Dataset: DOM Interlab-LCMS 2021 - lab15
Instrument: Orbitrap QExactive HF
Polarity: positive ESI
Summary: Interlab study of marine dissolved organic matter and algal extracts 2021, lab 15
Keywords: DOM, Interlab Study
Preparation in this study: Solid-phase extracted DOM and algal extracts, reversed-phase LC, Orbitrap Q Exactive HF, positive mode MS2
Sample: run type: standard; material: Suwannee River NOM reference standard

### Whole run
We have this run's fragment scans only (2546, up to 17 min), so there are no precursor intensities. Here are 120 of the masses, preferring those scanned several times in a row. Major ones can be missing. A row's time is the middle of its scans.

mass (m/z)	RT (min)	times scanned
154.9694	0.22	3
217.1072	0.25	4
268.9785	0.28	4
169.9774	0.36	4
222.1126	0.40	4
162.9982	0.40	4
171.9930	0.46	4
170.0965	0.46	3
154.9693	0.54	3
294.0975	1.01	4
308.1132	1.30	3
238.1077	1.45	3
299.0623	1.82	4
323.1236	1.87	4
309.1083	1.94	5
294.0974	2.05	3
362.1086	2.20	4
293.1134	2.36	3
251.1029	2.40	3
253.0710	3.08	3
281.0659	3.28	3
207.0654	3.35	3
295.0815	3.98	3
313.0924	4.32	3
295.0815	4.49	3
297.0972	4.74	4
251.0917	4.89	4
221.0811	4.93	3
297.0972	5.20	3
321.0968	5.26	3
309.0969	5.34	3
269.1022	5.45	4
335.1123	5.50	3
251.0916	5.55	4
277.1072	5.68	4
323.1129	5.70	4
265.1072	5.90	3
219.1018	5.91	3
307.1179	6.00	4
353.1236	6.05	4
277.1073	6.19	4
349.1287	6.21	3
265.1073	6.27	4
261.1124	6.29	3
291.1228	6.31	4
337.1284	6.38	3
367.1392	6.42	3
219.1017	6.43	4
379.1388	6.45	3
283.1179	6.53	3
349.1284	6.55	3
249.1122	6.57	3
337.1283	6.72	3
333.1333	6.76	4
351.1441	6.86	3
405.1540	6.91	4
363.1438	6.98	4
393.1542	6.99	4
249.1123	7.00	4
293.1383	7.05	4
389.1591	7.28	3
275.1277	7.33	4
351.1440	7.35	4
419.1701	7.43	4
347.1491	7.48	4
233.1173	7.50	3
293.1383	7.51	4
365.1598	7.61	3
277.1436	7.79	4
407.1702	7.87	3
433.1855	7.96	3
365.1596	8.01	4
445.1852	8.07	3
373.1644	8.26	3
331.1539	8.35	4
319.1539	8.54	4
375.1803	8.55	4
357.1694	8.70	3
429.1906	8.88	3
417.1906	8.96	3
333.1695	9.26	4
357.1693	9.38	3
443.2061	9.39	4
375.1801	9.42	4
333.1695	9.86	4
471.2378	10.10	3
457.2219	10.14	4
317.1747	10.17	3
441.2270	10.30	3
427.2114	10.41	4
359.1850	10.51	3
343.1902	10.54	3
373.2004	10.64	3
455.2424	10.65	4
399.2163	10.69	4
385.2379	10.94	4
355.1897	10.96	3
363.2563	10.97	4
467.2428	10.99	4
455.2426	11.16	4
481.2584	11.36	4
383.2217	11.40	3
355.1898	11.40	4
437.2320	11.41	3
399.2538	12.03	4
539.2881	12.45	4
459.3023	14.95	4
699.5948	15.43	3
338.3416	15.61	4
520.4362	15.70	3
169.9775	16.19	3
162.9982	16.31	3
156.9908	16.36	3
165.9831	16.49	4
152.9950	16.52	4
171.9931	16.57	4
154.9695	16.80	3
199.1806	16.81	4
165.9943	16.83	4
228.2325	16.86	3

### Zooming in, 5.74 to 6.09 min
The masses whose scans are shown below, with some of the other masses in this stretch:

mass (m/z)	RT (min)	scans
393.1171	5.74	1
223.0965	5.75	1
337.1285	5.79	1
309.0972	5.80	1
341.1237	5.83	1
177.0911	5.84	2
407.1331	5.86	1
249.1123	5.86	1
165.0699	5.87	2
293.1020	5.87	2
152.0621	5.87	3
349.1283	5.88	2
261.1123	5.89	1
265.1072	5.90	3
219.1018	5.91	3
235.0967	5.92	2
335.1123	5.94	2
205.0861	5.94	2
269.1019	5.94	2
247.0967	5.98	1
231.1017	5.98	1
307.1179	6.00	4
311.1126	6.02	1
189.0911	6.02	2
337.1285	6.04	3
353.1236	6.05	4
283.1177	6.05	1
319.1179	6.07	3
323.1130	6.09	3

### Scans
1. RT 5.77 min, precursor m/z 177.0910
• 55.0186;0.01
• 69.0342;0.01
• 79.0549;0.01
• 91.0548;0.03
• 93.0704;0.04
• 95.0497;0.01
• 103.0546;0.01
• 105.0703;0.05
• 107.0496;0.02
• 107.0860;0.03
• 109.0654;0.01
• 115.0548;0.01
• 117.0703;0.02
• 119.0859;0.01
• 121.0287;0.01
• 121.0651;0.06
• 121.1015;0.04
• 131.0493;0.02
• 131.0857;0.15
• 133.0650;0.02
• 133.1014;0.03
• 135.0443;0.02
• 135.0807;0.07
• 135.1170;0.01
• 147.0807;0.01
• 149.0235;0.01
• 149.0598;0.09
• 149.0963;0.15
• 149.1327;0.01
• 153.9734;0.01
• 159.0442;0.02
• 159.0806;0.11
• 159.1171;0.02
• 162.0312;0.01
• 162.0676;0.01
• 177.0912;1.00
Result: Ion formula C11H13O2+; adduct and structure open. (p = 1.00).
Fragment ions:
  m/z 55.0186 C3H3O+
  m/z 69.0342 C4H5O+
  m/z 79.0549 C6H7+
  m/z 91.0548 C7H7+
  m/z 93.0704 C7H9+
  m/z 95.0497 C6H7O+
  m/z 103.0546 C8H7+
  m/z 105.0703 C8H9+
  m/z 107.0496 C7H7O+
  m/z 107.0860 C8H11+
  m/z 109.0654 C7H9O+
  m/z 115.0548 C9H7+
  m/z 117.0703 C9H9+
  m/z 119.0859 C9H11+
  m/z 121.0287 C7H5O2+
  m/z 121.0651 C8H9O+
  m/z 121.1015 C9H13+
  m/z 131.0493 C9H7O+
  m/z 131.0857 C10H11+
  m/z 133.0650 C9H9O+
  m/z 133.1014 C10H13+
  m/z 135.0443 C8H7O2+
  m/z 135.0807 C9H11O+
  m/z 147.0807 C10H11O+
  m/z 149.0598 C9H9O2+
  m/z 149.0963 C10H13O+
  m/z 159.0806 C11H11O+
  m/z 177.0912 C11H13O2+ (precursor)

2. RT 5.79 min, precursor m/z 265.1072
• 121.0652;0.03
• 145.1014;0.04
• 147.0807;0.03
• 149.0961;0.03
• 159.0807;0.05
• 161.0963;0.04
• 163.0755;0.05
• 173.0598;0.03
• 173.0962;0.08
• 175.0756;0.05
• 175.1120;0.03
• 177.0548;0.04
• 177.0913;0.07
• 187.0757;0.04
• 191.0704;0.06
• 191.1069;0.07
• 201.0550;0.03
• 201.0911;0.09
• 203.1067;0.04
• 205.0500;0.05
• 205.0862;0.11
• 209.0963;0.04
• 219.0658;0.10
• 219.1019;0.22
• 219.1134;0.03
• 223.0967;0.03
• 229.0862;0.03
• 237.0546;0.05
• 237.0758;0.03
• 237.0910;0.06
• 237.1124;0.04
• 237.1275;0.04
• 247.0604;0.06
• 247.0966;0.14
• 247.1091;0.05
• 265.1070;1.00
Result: Ion formula C14H17O5+; adduct and structure open. (p = 1.00).
Fragment ions:
  m/z 121.0652 C8H9O+
  m/z 145.1014 C11H13+
  m/z 147.0807 C10H11O+
  m/z 149.0961 C10H13O+
  m/z 159.0807 C11H11O+
  m/z 161.0963 C11H13O+
  m/z 163.0755 C10H11O2+
  m/z 173.0598 C11H9O2+
  m/z 173.0962 C12H13O+
  m/z 175.0756 C11H11O2+
  m/z 175.1120 C12H15O+
  m/z 177.0548 C10H9O3+
  m/z 177.0913 C11H13O2+
  m/z 187.0757 C12H11O2+
  m/z 191.0704 C11H11O3+
  m/z 191.1069 C12H15O2+
  m/z 201.0550 C12H9O3+
  m/z 201.0911 C13H13O2+
  m/z 203.1067 C13H15O2+
  m/z 205.0500 C11H9O4+
  m/z 205.0862 C12H13O3+
  m/z 219.0658 C12H11O4+
  m/z 219.1019 C13H15O3+
  m/z 223.0967 C12H15O4+
  m/z 229.0862 C14H13O3+
  m/z 237.0758 C12H13O5+
  m/z 237.1124 C13H17O4+
  m/z 247.0966 C14H15O4+
  m/z 265.1070 C14H17O5+ (precursor)

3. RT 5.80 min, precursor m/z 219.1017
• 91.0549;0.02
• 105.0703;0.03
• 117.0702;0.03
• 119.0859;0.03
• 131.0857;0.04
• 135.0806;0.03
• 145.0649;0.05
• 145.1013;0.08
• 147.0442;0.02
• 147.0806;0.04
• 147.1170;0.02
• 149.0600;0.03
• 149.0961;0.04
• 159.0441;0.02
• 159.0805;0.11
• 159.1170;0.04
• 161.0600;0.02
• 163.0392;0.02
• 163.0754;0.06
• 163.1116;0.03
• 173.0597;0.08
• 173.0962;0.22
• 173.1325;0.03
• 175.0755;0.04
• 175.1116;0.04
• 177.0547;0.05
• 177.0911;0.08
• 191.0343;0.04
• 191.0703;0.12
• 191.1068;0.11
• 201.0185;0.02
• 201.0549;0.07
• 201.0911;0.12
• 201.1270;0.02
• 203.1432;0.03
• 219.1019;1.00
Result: Ion formula C13H15O3+; adduct and structure open. (p = 1.00).
Fragment ions:
  m/z 91.0549 C7H7+
  m/z 105.0703 C8H9+
  m/z 117.0702 C9H9+
  m/z 119.0859 C9H11+
  m/z 131.0857 C10H11+
  m/z 135.0806 C9H11O+
  m/z 145.0649 C10H9O+
  m/z 145.1013 C11H13+
  m/z 147.0442 C9H7O2+
  m/z 147.0806 C10H11O+
  m/z 147.1170 C11H15+
  m/z 149.0600 C9H9O2+
  m/z 149.0961 C10H13O+
  m/z 159.0441 C10H7O2+
  m/z 159.0805 C11H11O+
  m/z 161.0600 C10H9O2+
  m/z 163.0392 C9H7O3+
  m/z 163.0754 C10H11O2+
  m/z 163.1116 C11H15O+
  m/z 173.0597 C11H9O2+
  m/z 173.0962 C12H13O+
  m/z 175.0755 C11H11O2+
  m/z 175.1116 C12H15O+
  m/z 177.0547 C10H9O3+
  m/z 177.0911 C11H13O2+
  m/z 191.0703 C11H11O3+
  m/z 191.1068 C12H15O2+
  m/z 201.0911 C13H13O2+
  m/z 219.1019 C13H15O3+ (precursor)

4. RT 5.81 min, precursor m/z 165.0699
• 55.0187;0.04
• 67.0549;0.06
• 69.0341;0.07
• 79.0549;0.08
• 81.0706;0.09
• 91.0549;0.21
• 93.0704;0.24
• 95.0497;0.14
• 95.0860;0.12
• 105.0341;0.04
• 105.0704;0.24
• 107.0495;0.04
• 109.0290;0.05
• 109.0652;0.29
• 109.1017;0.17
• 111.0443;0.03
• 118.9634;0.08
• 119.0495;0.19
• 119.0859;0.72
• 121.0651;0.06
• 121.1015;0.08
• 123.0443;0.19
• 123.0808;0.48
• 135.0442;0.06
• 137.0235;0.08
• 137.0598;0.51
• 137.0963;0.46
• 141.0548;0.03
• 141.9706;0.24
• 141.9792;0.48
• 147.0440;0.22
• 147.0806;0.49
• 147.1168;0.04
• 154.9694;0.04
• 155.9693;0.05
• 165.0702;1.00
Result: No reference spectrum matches. Formula: undetermined. Small ions: 91.0549 C7H7+. Commonly read as 91.0549 (benzyl or tropylium), though other structures fit.

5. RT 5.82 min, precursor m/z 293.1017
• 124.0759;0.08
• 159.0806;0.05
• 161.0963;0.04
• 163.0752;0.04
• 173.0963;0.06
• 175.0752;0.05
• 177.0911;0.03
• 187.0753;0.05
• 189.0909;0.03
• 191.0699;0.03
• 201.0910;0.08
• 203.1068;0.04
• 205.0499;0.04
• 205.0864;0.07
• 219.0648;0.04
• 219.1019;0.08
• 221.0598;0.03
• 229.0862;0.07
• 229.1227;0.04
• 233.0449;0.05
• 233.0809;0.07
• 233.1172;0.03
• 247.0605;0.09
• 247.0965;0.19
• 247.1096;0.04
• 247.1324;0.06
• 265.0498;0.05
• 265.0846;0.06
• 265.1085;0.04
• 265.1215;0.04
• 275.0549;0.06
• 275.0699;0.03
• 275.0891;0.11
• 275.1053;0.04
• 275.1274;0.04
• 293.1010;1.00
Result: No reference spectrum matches. Formula: undetermined. Precursor loses CH2O2 to 247.0965, C2H6O to 247.0605, CH2O2 + H2O to 229.0862, C2H2O3 to 219.1019. Small ions: 124.0759 C7H10NO+.

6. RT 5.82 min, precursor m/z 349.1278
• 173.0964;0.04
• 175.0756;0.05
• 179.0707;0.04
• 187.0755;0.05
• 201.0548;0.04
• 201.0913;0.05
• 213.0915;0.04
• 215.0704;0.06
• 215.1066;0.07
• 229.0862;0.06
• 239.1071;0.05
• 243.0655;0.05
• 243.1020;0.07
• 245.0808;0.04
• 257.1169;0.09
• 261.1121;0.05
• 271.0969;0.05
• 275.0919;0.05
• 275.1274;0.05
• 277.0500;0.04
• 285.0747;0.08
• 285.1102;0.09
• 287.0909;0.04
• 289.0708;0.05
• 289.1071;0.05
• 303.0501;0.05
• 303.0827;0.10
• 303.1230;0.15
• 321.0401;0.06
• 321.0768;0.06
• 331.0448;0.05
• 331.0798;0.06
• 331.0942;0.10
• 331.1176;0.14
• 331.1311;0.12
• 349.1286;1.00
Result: Ion formula C18H21O7+; adduct and structure open.

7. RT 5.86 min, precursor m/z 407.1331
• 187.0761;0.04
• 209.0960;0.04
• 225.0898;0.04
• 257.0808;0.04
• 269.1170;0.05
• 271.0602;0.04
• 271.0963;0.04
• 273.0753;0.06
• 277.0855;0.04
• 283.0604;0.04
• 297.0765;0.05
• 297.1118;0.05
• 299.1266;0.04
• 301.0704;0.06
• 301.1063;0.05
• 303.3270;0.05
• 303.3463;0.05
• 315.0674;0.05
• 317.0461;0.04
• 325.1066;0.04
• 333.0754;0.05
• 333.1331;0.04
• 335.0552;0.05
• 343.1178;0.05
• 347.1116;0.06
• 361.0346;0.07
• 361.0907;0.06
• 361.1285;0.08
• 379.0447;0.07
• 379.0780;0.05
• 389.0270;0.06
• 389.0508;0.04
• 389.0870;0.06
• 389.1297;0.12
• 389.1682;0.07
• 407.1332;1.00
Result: Best ion formula, uncertain: C20H23O9+.

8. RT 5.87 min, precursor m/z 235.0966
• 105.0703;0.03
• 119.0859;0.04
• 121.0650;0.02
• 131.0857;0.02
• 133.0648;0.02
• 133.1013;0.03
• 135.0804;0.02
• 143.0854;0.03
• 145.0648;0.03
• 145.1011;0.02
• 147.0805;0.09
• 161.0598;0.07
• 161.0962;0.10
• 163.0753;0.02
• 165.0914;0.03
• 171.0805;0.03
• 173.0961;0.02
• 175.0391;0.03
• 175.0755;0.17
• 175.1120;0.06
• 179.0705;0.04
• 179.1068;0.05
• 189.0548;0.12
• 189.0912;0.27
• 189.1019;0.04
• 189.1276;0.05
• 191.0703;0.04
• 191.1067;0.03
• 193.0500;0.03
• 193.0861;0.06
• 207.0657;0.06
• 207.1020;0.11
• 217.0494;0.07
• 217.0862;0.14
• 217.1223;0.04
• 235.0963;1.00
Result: Ion formula C13H15O4+; adduct and structure open. (p = 1.00).
Fragment ions:
  m/z 105.0703 C8H9+
  m/z 119.0859 C9H11+
  m/z 121.0650 C8H9O+
  m/z 131.0857 C10H11+
  m/z 133.0648 C9H9O+
  m/z 133.1013 C10H13+
  m/z 135.0804 C9H11O+
  m/z 143.0854 C11H11+
  m/z 145.0648 C10H9O+
  m/z 145.1011 C11H13+
  m/z 147.0805 C10H11O+
  m/z 161.0598 C10H9O2+
  m/z 161.0962 C11H13O+
  m/z 163.0753 C10H11O2+
  m/z 165.0914 C10H13O2+
  m/z 171.0805 C12H11O+
  m/z 173.0961 C12H13O+
  m/z 175.0391 C10H7O3+
  m/z 175.0755 C11H11O2+
  m/z 179.0705 C10H11O3+
  m/z 179.1068 C11H15O2+
  m/z 189.0548 C11H9O3+
  m/z 189.0912 C12H13O2+
  m/z 191.0703 C11H11O3+
  m/z 191.1067 C12H15O2+
  m/z 193.0500 C10H9O4+
  m/z 193.0861 C11H13O3+
  m/z 207.0657 C11H11O4+
  m/z 207.1020 C12H15O3+
  m/z 217.0862 C13H13O3+
  m/z 235.0963 C13H15O4+ (precursor)

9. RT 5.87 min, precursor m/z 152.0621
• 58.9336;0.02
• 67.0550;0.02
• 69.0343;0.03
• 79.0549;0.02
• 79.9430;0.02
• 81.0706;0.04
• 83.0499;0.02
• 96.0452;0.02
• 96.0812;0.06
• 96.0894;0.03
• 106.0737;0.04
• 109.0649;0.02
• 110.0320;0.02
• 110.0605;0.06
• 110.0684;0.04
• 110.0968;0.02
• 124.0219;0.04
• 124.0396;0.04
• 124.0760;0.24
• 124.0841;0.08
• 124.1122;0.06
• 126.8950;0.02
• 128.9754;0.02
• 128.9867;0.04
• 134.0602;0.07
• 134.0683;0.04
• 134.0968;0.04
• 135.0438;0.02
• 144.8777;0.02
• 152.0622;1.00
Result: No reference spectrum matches. Formula: undetermined.

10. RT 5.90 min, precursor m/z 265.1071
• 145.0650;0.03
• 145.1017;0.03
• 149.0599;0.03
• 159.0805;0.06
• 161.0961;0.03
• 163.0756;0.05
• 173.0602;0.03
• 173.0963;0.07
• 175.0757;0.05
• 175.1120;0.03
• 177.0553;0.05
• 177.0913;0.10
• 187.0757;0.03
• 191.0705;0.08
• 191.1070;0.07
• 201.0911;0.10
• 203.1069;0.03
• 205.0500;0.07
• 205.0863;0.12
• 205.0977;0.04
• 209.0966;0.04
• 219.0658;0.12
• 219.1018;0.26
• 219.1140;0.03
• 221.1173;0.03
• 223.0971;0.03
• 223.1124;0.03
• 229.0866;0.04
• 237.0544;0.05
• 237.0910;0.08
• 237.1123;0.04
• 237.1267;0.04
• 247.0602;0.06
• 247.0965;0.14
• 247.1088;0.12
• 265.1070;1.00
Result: Ion formula C14H17O5+; adduct and structure open. (p = 1.00).
Fragment ions:
  m/z 145.0650 C10H9O+
  m/z 145.1017 C11H13+
  m/z 149.0599 C9H9O2+
  m/z 159.0805 C11H11O+
  m/z 161.0961 C11H13O+
  m/z 163.0756 C10H11O2+
  m/z 173.0602 C11H9O2+
  m/z 173.0963 C12H13O+
  m/z 175.0757 C11H11O2+
  m/z 175.1120 C12H15O+
  m/z 177.0553 C10H9O3+
  m/z 177.0913 C11H13O2+
  m/z 187.0757 C12H11O2+
  m/z 191.0705 C11H11O3+
  m/z 191.1070 C12H15O2+
  m/z 201.0911 C13H13O2+
  m/z 203.1069 C13H15O2+
  m/z 205.0500 C11H9O4+
  m/z 205.0863 C12H13O3+
  m/z 219.0658 C12H11O4+
  m/z 219.1018 C13H15O3+
  m/z 221.1173 C13H17O3+
  m/z 223.0971 C12H15O4+
  m/z 229.0866 C14H13O3+
  m/z 237.1123 C13H17O4+
  m/z 265.1070 C14H17O5+ (precursor)

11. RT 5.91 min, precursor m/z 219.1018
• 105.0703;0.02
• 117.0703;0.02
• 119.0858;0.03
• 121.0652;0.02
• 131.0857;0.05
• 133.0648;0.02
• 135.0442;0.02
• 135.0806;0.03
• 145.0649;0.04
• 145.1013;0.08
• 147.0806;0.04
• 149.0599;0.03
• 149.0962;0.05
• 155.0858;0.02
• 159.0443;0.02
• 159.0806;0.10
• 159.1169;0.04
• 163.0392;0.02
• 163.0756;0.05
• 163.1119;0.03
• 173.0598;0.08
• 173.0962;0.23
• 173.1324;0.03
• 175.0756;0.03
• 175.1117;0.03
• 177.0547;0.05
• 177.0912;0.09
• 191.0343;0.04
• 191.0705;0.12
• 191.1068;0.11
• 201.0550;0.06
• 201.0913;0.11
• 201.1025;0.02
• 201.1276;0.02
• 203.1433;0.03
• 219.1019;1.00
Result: Ion formula C13H15O3+; adduct and structure open. (p = 1.00).
Fragment ions:
  m/z 105.0703 C8H9+
  m/z 117.0703 C9H9+
  m/z 119.0858 C9H11+
  m/z 121.0652 C8H9O+
  m/z 131.0857 C10H11+
  m/z 133.0648 C9H9O+
  m/z 135.0442 C8H7O2+
  m/z 135.0806 C9H11O+
  m/z 145.0649 C10H9O+
  m/z 145.1013 C11H13+
  m/z 147.0806 C10H11O+
  m/z 149.0599 C9H9O2+
  m/z 149.0962 C10H13O+
  m/z 155.0858 C12H11+
  m/z 159.0443 C10H7O2+
  m/z 159.0806 C11H11O+
  m/z 163.0392 C9H7O3+
  m/z 163.0756 C10H11O2+
  m/z 163.1119 C11H15O+
  m/z 173.0598 C11H9O2+
  m/z 173.0962 C12H13O+
  m/z 175.0756 C11H11O2+
  m/z 175.1117 C12H15O+
  m/z 177.0547 C10H9O3+
  m/z 177.0912 C11H13O2+
  m/z 191.0705 C11H11O3+
  m/z 191.1068 C12H15O2+
  m/z 201.0913 C13H13O2+
  m/z 219.1019 C13H15O3+ (precursor)

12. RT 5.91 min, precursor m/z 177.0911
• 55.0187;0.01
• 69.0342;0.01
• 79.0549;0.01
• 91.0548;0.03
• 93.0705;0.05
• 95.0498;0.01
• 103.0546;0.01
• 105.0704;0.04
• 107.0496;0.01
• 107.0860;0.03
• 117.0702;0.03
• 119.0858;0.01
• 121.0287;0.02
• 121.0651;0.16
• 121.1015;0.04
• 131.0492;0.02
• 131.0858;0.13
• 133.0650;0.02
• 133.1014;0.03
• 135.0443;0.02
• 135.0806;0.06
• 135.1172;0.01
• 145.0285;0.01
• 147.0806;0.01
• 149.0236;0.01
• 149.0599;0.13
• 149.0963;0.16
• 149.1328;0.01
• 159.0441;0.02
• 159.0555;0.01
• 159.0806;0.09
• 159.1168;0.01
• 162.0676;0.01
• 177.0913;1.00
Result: Ion formula C11H13O2+; adduct and structure open. (p = 1.00).
Fragment ions:
  m/z 69.0342 C4H5O+
  m/z 79.0549 C6H7+
  m/z 91.0548 C7H7+
  m/z 93.0705 C7H9+
  m/z 95.0498 C6H7O+
  m/z 103.0546 C8H7+
  m/z 105.0704 C8H9+
  m/z 107.0496 C7H7O+
  m/z 107.0860 C8H11+
  m/z 117.0702 C9H9+
  m/z 119.0858 C9H11+
  m/z 121.0287 C7H5O2+
  m/z 121.0651 C8H9O+
  m/z 121.1015 C9H13+
  m/z 131.0492 C9H7O+
  m/z 131.0858 C10H11+
  m/z 133.0650 C9H9O+
  m/z 133.1014 C10H13+
  m/z 135.0443 C8H7O2+
  m/z 135.0806 C9H11O+
  m/z 149.0599 C9H9O2+
  m/z 149.0963 C10H13O+
  m/z 159.0806 C11H11O+
  m/z 177.0913 C11H13O2+ (precursor)

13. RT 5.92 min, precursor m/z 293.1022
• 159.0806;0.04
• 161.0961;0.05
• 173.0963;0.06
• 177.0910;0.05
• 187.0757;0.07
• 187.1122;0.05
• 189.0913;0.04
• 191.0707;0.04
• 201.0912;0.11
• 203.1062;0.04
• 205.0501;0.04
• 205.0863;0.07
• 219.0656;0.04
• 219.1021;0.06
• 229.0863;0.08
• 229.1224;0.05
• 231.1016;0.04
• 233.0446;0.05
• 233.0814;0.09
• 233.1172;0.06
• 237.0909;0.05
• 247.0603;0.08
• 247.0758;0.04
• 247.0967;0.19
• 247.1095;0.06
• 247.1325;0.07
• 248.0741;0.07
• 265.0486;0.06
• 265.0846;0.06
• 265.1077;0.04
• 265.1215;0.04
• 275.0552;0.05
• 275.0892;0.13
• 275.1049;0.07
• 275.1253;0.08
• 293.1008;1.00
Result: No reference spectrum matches. Formula: undetermined. Precursor loses CH2O2 to 247.0967, C2H6O to 247.0603, C2H4O2 to 233.0814, CH2O2 + H2O to 229.0863.

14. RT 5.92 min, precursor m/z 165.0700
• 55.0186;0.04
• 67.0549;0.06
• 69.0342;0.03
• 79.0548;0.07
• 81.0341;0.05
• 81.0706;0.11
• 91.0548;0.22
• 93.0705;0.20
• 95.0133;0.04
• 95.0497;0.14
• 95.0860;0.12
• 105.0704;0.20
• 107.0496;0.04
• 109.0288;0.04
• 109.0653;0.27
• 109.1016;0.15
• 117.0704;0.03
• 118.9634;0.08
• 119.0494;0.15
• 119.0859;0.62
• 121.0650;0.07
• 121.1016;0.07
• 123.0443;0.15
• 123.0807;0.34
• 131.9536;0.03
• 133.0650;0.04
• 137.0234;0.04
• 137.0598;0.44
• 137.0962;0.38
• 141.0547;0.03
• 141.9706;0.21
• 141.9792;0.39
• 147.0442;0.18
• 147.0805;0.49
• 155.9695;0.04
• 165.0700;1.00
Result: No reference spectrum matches. Formula: undetermined. Small ions: 117.0704 C9H9+, 91.0548 C7H7+. Commonly read as 91.0548 (benzyl or tropylium), though other structures fit.

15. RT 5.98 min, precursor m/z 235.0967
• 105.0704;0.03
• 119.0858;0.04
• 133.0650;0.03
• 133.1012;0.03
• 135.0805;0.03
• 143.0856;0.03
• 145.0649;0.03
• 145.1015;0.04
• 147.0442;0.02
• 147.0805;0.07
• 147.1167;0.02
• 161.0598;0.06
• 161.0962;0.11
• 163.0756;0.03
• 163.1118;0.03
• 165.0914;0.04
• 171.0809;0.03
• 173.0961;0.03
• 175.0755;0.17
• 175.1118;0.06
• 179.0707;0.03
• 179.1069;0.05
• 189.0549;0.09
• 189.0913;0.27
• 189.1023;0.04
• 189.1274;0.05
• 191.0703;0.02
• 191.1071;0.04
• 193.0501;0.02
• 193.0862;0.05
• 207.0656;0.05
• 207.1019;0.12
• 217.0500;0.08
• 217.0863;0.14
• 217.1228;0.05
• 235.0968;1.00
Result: Ion formula C13H15O4+; adduct and structure open. (p = 1.00).
Fragment ions:
  m/z 105.0704 C8H9+
  m/z 119.0858 C9H11+
  m/z 133.0650 C9H9O+
  m/z 133.1012 C10H13+
  m/z 135.0805 C9H11O+
  m/z 143.0856 C11H11+
  m/z 145.0649 C10H9O+
  m/z 145.1015 C11H13+
  m/z 147.0442 C9H7O2+
  m/z 147.0805 C10H11O+
  m/z 147.1167 C11H15+
  m/z 161.0598 C10H9O2+
  m/z 161.0962 C11H13O+
  m/z 163.0756 C10H11O2+
  m/z 163.1118 C11H15O+
  m/z 165.0914 C10H13O2+
  m/z 171.0809 C12H11O+
  m/z 173.0961 C12H13O+
  m/z 175.0755 C11H11O2+
  m/z 179.0707 C10H11O3+
  m/z 179.1069 C11H15O2+
  m/z 189.0549 C11H9O3+
  m/z 189.0913 C12H13O2+
  m/z 191.0703 C11H11O3+
  m/z 191.1071 C12H15O2+
  m/z 193.0501 C10H9O4+
  m/z 193.0862 C11H13O3+
  m/z 207.0656 C11H11O4+
  m/z 207.1019 C12H15O3+
  m/z 217.0863 C13H13O3+
  m/z 235.0968 C13H15O4+ (precursor)

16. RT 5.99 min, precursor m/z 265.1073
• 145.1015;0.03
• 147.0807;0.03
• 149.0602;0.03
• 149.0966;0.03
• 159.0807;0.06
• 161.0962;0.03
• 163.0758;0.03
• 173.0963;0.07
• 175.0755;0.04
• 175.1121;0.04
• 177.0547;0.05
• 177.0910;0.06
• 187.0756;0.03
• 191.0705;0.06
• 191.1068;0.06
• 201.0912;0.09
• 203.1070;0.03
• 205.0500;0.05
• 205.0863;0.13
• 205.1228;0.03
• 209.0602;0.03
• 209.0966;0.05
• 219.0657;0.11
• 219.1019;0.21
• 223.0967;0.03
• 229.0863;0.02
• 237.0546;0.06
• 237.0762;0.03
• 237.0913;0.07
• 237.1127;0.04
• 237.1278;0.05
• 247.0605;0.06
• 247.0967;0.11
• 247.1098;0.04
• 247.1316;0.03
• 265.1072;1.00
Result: Ion formula C14H17O5+; adduct and structure open. (p = 1.00).
Fragment ions:
  m/z 145.1015 C11H13+
  m/z 147.0807 C10H11O+
  m/z 149.0602 C9H9O2+
  m/z 149.0966 C10H13O+
  m/z 159.0807 C11H11O+
  m/z 161.0962 C11H13O+
  m/z 163.0758 C10H11O2+
  m/z 173.0963 C12H13O+
  m/z 175.0755 C11H11O2+
  m/z 175.1121 C12H15O+
  m/z 177.0547 C10H9O3+
  m/z 177.0910 C11H13O2+
  m/z 187.0756 C12H11O2+
  m/z 191.0705 C11H11O3+
  m/z 191.1068 C12H15O2+
  m/z 201.0912 C13H13O2+
  m/z 203.1070 C13H15O2+
  m/z 205.0500 C11H9O4+
  m/z 205.0863 C12H13O3+
  m/z 219.0657 C12H11O4+
  m/z 219.1019 C13H15O3+
  m/z 223.0967 C12H15O4+
  m/z 229.0863 C14H13O3+
  m/z 237.0762 C12H13O5+
  m/z 237.1127 C13H17O4+
  m/z 247.0967 C14H15O4+
  m/z 265.1072 C14H17O5+ (precursor)

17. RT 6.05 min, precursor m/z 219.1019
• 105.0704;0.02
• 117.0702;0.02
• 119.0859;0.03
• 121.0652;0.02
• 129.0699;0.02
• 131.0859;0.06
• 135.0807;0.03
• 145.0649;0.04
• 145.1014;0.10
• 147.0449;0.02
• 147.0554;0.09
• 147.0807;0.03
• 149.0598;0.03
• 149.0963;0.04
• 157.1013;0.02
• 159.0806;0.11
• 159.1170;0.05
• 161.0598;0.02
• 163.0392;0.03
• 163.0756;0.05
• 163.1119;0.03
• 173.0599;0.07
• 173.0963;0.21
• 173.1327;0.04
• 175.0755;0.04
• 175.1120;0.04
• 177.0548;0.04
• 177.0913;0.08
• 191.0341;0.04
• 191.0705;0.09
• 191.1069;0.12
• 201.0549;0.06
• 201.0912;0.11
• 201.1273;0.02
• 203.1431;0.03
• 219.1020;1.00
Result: Ion formula C13H15O3+; adduct and structure open. (p = 1.00).
Fragment ions:
  m/z 105.0704 C8H9+
  m/z 117.0702 C9H9+
  m/z 119.0859 C9H11+
  m/z 121.0652 C8H9O+
  m/z 129.0699 C10H9+
  m/z 131.0859 C10H11+
  m/z 135.0807 C9H11O+
  m/z 145.0649 C10H9O+
  m/z 145.1014 C11H13+
  m/z 147.0449 C9H7O2+
  m/z 147.0807 C10H11O+
  m/z 149.0963 C10H13O+
  m/z 157.1013 C12H13+
  m/z 159.0806 C11H11O+
  m/z 161.0598 C10H9O2+
  m/z 163.0392 C9H7O3+
  m/z 163.0756 C10H11O2+
  m/z 163.1119 C11H15O+
  m/z 173.0599 C11H9O2+
  m/z 173.0963 C12H13O+
  m/z 175.0755 C11H11O2+
  m/z 175.1120 C12H15O+
  m/z 177.0548 C10H9O3+
  m/z 177.0913 C11H13O2+
  m/z 191.0705 C11H11O3+
  m/z 191.1069 C12H15O2+
  m/z 201.0912 C13H13O2+
  m/z 219.1020 C13H15O3+ (precursor)

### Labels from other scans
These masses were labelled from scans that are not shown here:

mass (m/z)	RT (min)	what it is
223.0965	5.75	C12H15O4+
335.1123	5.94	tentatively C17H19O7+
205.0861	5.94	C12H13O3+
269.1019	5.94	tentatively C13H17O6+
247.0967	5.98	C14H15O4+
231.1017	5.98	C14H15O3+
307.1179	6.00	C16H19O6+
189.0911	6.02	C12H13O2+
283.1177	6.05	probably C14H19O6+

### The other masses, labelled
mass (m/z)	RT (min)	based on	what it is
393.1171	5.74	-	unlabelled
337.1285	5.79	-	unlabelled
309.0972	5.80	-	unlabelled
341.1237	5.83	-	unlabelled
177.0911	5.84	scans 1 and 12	C11H13O2+
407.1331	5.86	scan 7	tentatively C20H23O9+
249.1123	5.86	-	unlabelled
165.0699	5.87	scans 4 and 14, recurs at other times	unlabelled (perhaps background, or a peak's tail)
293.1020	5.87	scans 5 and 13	unlabelled
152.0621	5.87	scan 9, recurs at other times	unlabelled (perhaps background, or a peak's tail)
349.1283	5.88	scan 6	probably C18H21O7+
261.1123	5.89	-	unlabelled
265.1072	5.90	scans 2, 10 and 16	C14H17O5+
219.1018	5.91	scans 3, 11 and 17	C13H15O3+
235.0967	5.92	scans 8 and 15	C13H15O4+
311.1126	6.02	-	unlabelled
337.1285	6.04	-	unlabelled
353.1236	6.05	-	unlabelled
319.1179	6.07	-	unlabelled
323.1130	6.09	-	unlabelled